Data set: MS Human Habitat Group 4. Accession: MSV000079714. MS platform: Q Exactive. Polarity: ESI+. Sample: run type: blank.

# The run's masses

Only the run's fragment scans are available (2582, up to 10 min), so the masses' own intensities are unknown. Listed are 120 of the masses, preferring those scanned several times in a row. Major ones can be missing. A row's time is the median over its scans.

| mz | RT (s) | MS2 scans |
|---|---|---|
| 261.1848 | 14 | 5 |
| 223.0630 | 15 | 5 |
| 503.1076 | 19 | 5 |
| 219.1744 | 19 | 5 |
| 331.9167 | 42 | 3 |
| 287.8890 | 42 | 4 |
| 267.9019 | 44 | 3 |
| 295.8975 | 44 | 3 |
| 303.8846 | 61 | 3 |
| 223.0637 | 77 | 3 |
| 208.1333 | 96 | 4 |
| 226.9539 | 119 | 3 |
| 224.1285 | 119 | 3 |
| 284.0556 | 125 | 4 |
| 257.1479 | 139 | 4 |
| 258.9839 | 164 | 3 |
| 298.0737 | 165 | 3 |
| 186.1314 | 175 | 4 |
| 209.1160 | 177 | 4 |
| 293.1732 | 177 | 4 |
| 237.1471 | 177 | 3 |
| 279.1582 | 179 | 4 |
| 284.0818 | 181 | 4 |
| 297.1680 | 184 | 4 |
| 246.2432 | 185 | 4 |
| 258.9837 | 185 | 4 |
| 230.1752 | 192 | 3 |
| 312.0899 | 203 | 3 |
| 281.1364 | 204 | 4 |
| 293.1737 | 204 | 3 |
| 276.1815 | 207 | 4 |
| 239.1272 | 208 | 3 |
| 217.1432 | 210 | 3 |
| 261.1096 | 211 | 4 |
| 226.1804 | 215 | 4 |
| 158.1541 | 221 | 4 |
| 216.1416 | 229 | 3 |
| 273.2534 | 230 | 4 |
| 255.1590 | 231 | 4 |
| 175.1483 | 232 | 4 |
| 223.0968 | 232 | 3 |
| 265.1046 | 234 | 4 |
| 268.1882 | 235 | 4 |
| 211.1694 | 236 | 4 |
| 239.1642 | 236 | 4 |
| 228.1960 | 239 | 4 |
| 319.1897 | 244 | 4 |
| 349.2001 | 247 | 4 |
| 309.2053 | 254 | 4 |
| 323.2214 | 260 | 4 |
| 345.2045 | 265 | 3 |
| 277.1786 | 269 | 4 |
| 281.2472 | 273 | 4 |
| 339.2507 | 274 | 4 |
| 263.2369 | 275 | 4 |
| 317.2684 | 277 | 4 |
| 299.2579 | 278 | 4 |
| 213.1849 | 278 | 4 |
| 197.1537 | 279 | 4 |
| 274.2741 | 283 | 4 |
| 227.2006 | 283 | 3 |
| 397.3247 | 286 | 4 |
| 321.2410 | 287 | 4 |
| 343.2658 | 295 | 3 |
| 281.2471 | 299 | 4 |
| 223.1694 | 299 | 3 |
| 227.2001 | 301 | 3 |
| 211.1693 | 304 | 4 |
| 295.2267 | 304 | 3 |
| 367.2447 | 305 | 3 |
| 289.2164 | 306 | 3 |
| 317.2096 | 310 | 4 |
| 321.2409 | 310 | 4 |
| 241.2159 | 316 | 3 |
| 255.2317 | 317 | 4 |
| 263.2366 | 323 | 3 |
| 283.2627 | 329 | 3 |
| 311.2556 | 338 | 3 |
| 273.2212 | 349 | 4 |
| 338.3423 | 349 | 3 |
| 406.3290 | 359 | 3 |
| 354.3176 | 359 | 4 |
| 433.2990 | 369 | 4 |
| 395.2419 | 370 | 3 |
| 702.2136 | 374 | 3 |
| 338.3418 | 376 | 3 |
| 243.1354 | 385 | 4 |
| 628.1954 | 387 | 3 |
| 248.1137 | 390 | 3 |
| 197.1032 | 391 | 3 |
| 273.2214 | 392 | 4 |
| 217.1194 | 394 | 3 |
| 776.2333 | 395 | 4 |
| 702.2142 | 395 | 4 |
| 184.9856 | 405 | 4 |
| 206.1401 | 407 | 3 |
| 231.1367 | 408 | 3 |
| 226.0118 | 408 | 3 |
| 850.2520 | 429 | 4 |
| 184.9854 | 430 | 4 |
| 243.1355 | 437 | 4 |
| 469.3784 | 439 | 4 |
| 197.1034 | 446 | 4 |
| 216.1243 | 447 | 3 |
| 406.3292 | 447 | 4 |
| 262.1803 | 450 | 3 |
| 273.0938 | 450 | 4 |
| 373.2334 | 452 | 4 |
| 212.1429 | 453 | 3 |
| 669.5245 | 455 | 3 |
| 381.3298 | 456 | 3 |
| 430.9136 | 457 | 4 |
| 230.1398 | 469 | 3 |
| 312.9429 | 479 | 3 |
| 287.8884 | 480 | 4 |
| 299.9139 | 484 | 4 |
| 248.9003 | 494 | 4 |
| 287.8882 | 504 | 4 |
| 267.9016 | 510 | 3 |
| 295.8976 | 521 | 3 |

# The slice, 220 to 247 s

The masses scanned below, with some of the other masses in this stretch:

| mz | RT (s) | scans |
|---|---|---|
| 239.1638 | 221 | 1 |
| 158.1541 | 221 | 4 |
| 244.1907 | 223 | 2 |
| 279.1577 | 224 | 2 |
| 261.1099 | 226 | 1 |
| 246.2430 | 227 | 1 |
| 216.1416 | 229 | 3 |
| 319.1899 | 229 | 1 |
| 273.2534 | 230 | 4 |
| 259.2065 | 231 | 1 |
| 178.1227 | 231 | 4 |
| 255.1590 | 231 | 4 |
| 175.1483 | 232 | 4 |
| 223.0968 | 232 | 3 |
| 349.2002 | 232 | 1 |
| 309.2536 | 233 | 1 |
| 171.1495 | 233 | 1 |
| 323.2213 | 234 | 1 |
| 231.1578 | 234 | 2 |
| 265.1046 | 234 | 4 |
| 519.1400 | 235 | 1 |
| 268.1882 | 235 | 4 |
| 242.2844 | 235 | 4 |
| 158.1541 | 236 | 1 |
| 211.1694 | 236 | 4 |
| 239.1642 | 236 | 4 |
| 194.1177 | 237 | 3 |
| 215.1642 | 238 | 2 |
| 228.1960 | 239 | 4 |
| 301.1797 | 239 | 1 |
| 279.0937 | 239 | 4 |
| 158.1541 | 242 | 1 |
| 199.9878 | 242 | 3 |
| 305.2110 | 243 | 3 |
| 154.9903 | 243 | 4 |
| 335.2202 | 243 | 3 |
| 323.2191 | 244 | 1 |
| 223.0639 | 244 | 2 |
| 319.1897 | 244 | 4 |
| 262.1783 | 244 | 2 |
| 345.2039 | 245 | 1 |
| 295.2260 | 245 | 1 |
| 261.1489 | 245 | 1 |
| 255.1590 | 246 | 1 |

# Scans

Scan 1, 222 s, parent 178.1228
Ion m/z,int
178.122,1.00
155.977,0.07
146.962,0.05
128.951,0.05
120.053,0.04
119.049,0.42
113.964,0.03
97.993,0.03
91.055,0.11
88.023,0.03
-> Composition C11H16NO+; not identified further. (p = 0.99).
Peaks: 178.122 precursor; 119.049 C8H7O+; 91.055 C7H7+

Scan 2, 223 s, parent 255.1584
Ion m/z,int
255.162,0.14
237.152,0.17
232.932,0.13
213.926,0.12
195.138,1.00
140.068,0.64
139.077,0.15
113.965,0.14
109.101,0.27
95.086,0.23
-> Best ion formula, uncertain: C14H23O4+.

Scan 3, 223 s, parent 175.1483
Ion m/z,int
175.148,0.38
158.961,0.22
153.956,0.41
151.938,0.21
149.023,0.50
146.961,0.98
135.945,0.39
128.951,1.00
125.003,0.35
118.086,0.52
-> Composition C13H19+; not identified further. This scan alone may not settle the call. Much of the strong signal is not assigned to this ion.

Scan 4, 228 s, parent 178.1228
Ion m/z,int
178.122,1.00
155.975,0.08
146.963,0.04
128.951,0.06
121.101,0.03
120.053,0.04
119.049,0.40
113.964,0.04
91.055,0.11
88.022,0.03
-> Composition C11H16NO+; not identified further. (p = 0.99).
Peaks: 178.122 precursor; 121.101 C9H13+; 119.049 C8H7O+; 91.055 C7H7+

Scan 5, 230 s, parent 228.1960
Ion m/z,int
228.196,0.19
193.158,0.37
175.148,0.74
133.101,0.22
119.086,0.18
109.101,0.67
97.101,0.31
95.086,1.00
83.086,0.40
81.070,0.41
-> Composition C13H26NO2+; not identified further. (p = 1.00). Likely class: Fatty Acyls.
Peaks: 228.196 precursor; 193.158 C13H21O+; 175.148 C13H19+; 133.101 C10H13+; 119.086 C9H11+; 109.101 C8H13+; 97.101 C7H13+; 95.086 C7H11+; 83.086 C6H11+; 81.070 C6H9+

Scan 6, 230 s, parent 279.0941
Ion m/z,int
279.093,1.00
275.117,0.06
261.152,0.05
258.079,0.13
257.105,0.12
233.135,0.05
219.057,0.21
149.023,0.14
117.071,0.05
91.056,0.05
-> Unknown.

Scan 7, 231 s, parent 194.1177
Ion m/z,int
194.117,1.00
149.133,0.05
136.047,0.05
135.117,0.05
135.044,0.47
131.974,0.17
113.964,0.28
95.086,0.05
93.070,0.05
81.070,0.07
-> Composition C11H16NO2+; not identified further. (p = 0.96).
Peaks: 194.117 precursor; 135.117 C10H15+; 135.044 C8H7O2+; 95.086 C7H11+; 93.070 C7H9+; 81.070 C6H9+
Chance of each structure for C11H16NO2 [M]+: 12% (4-carboxyphenyl)methyl-trimethylazanium, C[N+](C)(C)Cc1ccc(C(=O)O)cc1; 88% something else

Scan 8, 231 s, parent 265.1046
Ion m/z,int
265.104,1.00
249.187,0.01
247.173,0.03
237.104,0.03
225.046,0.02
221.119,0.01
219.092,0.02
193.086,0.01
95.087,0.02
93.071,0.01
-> Fragments with one fitting formula: 95.087 C7H11+.

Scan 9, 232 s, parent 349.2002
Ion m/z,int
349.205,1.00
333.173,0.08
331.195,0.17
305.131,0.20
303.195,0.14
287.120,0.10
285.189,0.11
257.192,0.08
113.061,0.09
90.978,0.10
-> Precursor loses CH2O2 to 303.195.

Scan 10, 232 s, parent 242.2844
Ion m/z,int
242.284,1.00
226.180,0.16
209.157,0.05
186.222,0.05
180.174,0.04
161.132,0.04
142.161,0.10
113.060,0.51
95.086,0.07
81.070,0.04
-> Best ion formula, uncertain: C16H36N+.

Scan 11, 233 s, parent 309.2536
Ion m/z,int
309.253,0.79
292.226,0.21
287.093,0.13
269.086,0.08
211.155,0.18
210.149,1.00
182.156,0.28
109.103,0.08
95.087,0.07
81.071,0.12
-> Tentative formulas, best first: C18H33N2O2+, score 0.55. Under C18H33N2O2+: peaks explained: 292.226 C18H30NO2+, 210.149 C12H20NO2+, 95.087 C7H11+.

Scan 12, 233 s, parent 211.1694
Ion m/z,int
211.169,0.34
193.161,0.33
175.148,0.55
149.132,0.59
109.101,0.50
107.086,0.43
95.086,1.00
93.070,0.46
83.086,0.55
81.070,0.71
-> Composition C13H23O2+; not identified further. (p = 1.00).
Peaks: 211.169 precursor; 175.148 C13H19+; 149.132 C11H17+; 109.101 C8H13+; 107.086 C8H11+; 95.086 C7H11+; 93.070 C7H9+; 83.086 C6H11+; 81.070 C6H9+

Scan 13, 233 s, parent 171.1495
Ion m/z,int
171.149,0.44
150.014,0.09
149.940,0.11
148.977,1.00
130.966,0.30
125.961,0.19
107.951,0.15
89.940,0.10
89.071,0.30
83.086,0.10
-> Best ion formula, uncertain: C9H19N2O+. This spectrum alone may not be enough to confirm it. Much of the strong signal is not assigned to this ion.

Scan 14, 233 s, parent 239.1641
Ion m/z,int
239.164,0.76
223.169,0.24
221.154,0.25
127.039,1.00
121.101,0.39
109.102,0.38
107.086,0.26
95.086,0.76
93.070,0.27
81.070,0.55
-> Composition C14H23O3+; not identified further. (p = 1.00).
Peaks: 239.164 precursor; 221.154 C14H21O2+; 127.039 C6H7O3+; 121.101 C9H13+; 109.102 C8H13+; 107.086 C8H11+; 95.086 C7H11+; 93.070 C7H9+; 81.070 C6H9+

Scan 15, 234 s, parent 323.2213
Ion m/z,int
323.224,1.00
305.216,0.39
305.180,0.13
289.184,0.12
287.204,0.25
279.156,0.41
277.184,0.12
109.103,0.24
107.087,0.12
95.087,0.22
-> Not annotated.

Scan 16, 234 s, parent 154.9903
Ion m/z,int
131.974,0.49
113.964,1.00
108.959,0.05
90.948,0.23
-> Reads as inorganic or metal-containing ion. (p = 0.80)

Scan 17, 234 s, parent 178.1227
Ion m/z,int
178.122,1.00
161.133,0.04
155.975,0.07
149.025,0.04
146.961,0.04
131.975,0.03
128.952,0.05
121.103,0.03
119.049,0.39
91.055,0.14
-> Composition C11H16NO+; not identified further. (p = 0.99).
Peaks: 178.122 precursor; 119.049 C8H7O+; 91.055 C7H7+

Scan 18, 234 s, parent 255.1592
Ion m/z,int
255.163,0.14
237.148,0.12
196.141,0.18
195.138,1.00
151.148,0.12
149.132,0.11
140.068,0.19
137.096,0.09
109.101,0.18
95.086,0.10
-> Best ion formula, uncertain: C14H23O4+. (p = 0.71).
Peaks: 237.148 C14H21O3+; 195.138 C12H19O2+; 151.148 C11H19+; 149.132 C11H17+; 137.096 C9H13O+; 109.101 C8H13+; 95.086 C7H11+

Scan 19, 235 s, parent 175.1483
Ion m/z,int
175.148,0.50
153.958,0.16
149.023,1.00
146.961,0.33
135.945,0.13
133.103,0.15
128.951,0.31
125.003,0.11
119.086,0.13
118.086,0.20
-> Composition C13H19+; not identified further. May be an in-source fragment. Much of the strong signal is not assigned to this ion.

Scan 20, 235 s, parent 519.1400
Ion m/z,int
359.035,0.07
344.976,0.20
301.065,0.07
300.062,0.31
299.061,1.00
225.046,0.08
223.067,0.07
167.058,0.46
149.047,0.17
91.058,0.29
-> Reads as siloxane background ion. (p = 0.95)

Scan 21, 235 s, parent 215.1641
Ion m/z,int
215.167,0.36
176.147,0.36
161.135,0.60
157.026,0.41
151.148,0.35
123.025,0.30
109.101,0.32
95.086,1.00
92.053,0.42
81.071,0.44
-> Best ion formula, uncertain: C12H23O3+. This spectrum alone may not be enough to confirm it.

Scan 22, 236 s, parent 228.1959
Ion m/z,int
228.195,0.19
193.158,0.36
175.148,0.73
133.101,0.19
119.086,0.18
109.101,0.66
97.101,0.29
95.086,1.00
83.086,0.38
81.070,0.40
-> Composition C13H26NO2+; not identified further. (p = 1.00). Likely class: Fatty Acyls.
Peaks: 228.195 precursor; 193.158 C13H21O+; 175.148 C13H19+; 133.101 C10H13+; 119.086 C9H11+; 109.101 C8H13+; 97.101 C7H13+; 95.086 C7H11+; 83.086 C6H11+; 81.070 C6H9+

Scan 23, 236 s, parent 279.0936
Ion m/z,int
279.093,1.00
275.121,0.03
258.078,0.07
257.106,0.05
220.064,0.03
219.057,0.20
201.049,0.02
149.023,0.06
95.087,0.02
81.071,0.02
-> Best ion formula, uncertain: C18H16OP+. This scan alone may not settle the call.

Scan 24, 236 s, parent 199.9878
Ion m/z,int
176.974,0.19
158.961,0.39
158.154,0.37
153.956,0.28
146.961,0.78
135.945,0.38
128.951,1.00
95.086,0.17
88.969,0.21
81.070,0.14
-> Reads as inorganic or metal-containing ion. (p = 0.80)

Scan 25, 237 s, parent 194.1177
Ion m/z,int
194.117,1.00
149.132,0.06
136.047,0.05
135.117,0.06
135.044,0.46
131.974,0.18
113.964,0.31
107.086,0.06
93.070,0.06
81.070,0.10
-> Composition C11H16NO2+; not identified further. (p = 0.96).
Peaks: 194.117 precursor; 135.117 C10H15+; 135.044 C8H7O2+; 107.086 C8H11+; 93.070 C7H9+; 81.070 C6H9+
Chance of each structure for C11H16NO2 [M]+: 12% (4-carboxyphenyl)methyl-trimethylazanium, C[N+](C)(C)Cc1ccc(C(=O)O)cc1; 88% something else

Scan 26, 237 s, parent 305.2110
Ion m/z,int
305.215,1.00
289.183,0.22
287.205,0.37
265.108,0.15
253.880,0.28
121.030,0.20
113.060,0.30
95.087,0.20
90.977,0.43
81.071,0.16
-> Fragments with one fitting formula: 113.060 C6H9O2+.

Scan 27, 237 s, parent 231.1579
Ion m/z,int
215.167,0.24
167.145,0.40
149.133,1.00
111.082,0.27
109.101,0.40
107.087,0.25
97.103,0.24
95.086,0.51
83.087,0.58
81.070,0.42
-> Composition C12H23O4+; not identified further. This ion alone may not settle the call. (p = 0.95).
Peaks: 149.133 C11H17+; 109.101 C8H13+; 107.087 C8H11+; 95.086 C7H11+; 81.070 C6H9+

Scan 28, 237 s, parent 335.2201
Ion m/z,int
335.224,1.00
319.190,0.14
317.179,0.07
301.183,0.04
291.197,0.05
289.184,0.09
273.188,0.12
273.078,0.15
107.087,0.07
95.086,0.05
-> Fragments with one fitting formula: 107.087 C8H11+, 95.086 C7H11+.

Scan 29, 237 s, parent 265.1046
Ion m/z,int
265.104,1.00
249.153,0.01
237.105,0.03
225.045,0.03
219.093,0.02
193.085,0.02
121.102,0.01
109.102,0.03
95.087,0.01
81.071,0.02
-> Fragments with one fitting formula: 121.102 C9H13+, 81.071 C6H9+.

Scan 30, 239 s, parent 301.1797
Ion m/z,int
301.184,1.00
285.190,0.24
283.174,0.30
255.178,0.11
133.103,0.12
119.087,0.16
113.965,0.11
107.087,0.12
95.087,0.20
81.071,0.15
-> Fragments with one fitting formula: 107.087 C8H11+, 81.071 C6H9+.

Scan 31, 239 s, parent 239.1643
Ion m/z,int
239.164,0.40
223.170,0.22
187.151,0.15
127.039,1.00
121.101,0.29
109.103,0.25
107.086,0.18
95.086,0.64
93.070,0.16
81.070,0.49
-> Composition C14H23O3+; not identified further. (p = 0.99).
Peaks: 239.164 precursor; 127.039 C6H7O3+; 121.101 C9H13+; 107.086 C8H11+; 95.086 C7H11+; 93.070 C7H9+; 81.070 C6H9+

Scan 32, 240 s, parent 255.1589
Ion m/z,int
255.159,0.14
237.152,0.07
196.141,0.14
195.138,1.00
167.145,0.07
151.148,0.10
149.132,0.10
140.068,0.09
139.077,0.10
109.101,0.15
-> Composition C14H23O4+; not identified further. This ion alone may not settle the call. (p = 0.91).
Peaks: 255.159 precursor; 195.138 C12H19O2+; 151.148 C11H19+; 149.132 C11H17+; 109.101 C8H13+

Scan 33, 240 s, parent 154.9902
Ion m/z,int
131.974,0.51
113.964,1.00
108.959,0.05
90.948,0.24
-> Reads as inorganic or metal-containing ion. (p = 0.80)

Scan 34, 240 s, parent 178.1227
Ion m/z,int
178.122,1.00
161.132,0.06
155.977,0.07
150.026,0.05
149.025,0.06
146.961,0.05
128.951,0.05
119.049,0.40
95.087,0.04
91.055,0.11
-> Composition C11H16NO+; not identified further. (p = 0.98).
Peaks: 178.122 precursor; 119.049 C8H7O+; 91.055 C7H7+

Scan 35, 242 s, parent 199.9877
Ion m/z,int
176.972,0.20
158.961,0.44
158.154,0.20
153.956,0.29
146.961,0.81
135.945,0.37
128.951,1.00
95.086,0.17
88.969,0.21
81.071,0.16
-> Reads as inorganic or metal-containing ion. (p = 0.80)

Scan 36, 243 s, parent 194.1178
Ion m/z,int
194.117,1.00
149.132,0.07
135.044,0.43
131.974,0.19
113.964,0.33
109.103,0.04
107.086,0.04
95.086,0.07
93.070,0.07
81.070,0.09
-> Composition C11H16NO2+; not identified further. (p = 0.96).
Peaks: 194.117 precursor; 135.044 C8H7O2+; 107.086 C8H11+; 95.086 C7H11+; 93.070 C7H9+; 81.070 C6H9+
Chance of each structure for C11H16NO2 [M]+: 12% (4-carboxyphenyl)methyl-trimethylazanium, C[N+](C)(C)Cc1ccc(C(=O)O)cc1; 88% something else

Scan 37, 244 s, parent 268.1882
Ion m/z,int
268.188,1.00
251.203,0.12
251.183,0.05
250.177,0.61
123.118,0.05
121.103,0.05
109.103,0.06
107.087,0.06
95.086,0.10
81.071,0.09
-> Precursor loses H2O to 250.177.

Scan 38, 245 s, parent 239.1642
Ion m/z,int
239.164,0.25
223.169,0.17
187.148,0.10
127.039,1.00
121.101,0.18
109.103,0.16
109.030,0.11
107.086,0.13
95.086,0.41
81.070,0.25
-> Best ion formula, uncertain: C14H23O3+. (p = 0.84).
Peaks: 239.164 precursor; 127.039 C6H7O3+; 121.101 C9H13+; 107.086 C8H11+; 95.086 C7H11+; 81.070 C6H9+

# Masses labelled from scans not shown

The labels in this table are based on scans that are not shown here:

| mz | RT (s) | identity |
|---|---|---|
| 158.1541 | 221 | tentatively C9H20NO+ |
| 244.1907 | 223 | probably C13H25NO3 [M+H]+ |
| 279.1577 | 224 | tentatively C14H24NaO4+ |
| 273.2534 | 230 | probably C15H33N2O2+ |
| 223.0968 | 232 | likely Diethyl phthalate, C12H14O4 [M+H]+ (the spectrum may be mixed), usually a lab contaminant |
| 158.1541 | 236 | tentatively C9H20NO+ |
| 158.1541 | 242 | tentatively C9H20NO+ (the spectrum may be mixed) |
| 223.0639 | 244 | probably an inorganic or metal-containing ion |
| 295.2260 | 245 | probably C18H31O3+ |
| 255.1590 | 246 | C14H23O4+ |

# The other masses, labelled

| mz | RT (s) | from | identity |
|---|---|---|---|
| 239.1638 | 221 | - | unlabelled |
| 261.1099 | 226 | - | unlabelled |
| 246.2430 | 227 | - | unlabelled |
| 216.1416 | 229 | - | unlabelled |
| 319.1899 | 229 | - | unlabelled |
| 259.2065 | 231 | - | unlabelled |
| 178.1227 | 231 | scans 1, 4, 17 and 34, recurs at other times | C11H16NO+ (perhaps background, or a peak's tail) |
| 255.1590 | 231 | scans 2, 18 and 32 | tentatively C14H23O4+ |
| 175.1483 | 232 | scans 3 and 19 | probably C13H19+ (the spectrum may be mixed) |
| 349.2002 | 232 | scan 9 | unlabelled |
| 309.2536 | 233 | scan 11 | unlabelled |
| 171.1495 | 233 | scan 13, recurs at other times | tentatively C9H19N2O+ (the spectrum may be mixed) (perhaps background, or a peak's tail) |
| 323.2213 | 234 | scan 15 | unlabelled |
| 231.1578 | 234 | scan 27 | probably C12H23O4+ |
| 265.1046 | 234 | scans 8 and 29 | unlabelled |
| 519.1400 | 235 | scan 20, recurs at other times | probably a siloxane background ion (perhaps background, or a peak's tail) |
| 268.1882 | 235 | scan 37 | unlabelled |
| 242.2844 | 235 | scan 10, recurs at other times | tentatively C16H36N+ (perhaps background, or a peak's tail) |
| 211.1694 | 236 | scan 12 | C13H23O2+ |
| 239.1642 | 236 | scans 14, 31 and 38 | C14H23O3+ |
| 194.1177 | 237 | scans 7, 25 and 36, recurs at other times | C11H16NO2+ (perhaps background, or a peak's tail) |
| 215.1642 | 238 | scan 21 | tentatively C12H23O3+ |
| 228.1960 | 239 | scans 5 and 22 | C13H26NO2+ |
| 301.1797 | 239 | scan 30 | unlabelled |
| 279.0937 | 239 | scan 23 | tentatively C18H16OP+ |
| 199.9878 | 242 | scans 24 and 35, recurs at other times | probably an inorganic or metal-containing ion (perhaps background, or a peak's tail) |
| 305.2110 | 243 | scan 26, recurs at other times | unlabelled (perhaps background, or a peak's tail) |
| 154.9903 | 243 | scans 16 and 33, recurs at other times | probably an inorganic or metal-containing ion (perhaps background, or a peak's tail) |
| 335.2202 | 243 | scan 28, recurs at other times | unlabelled (perhaps background, or a peak's tail) |
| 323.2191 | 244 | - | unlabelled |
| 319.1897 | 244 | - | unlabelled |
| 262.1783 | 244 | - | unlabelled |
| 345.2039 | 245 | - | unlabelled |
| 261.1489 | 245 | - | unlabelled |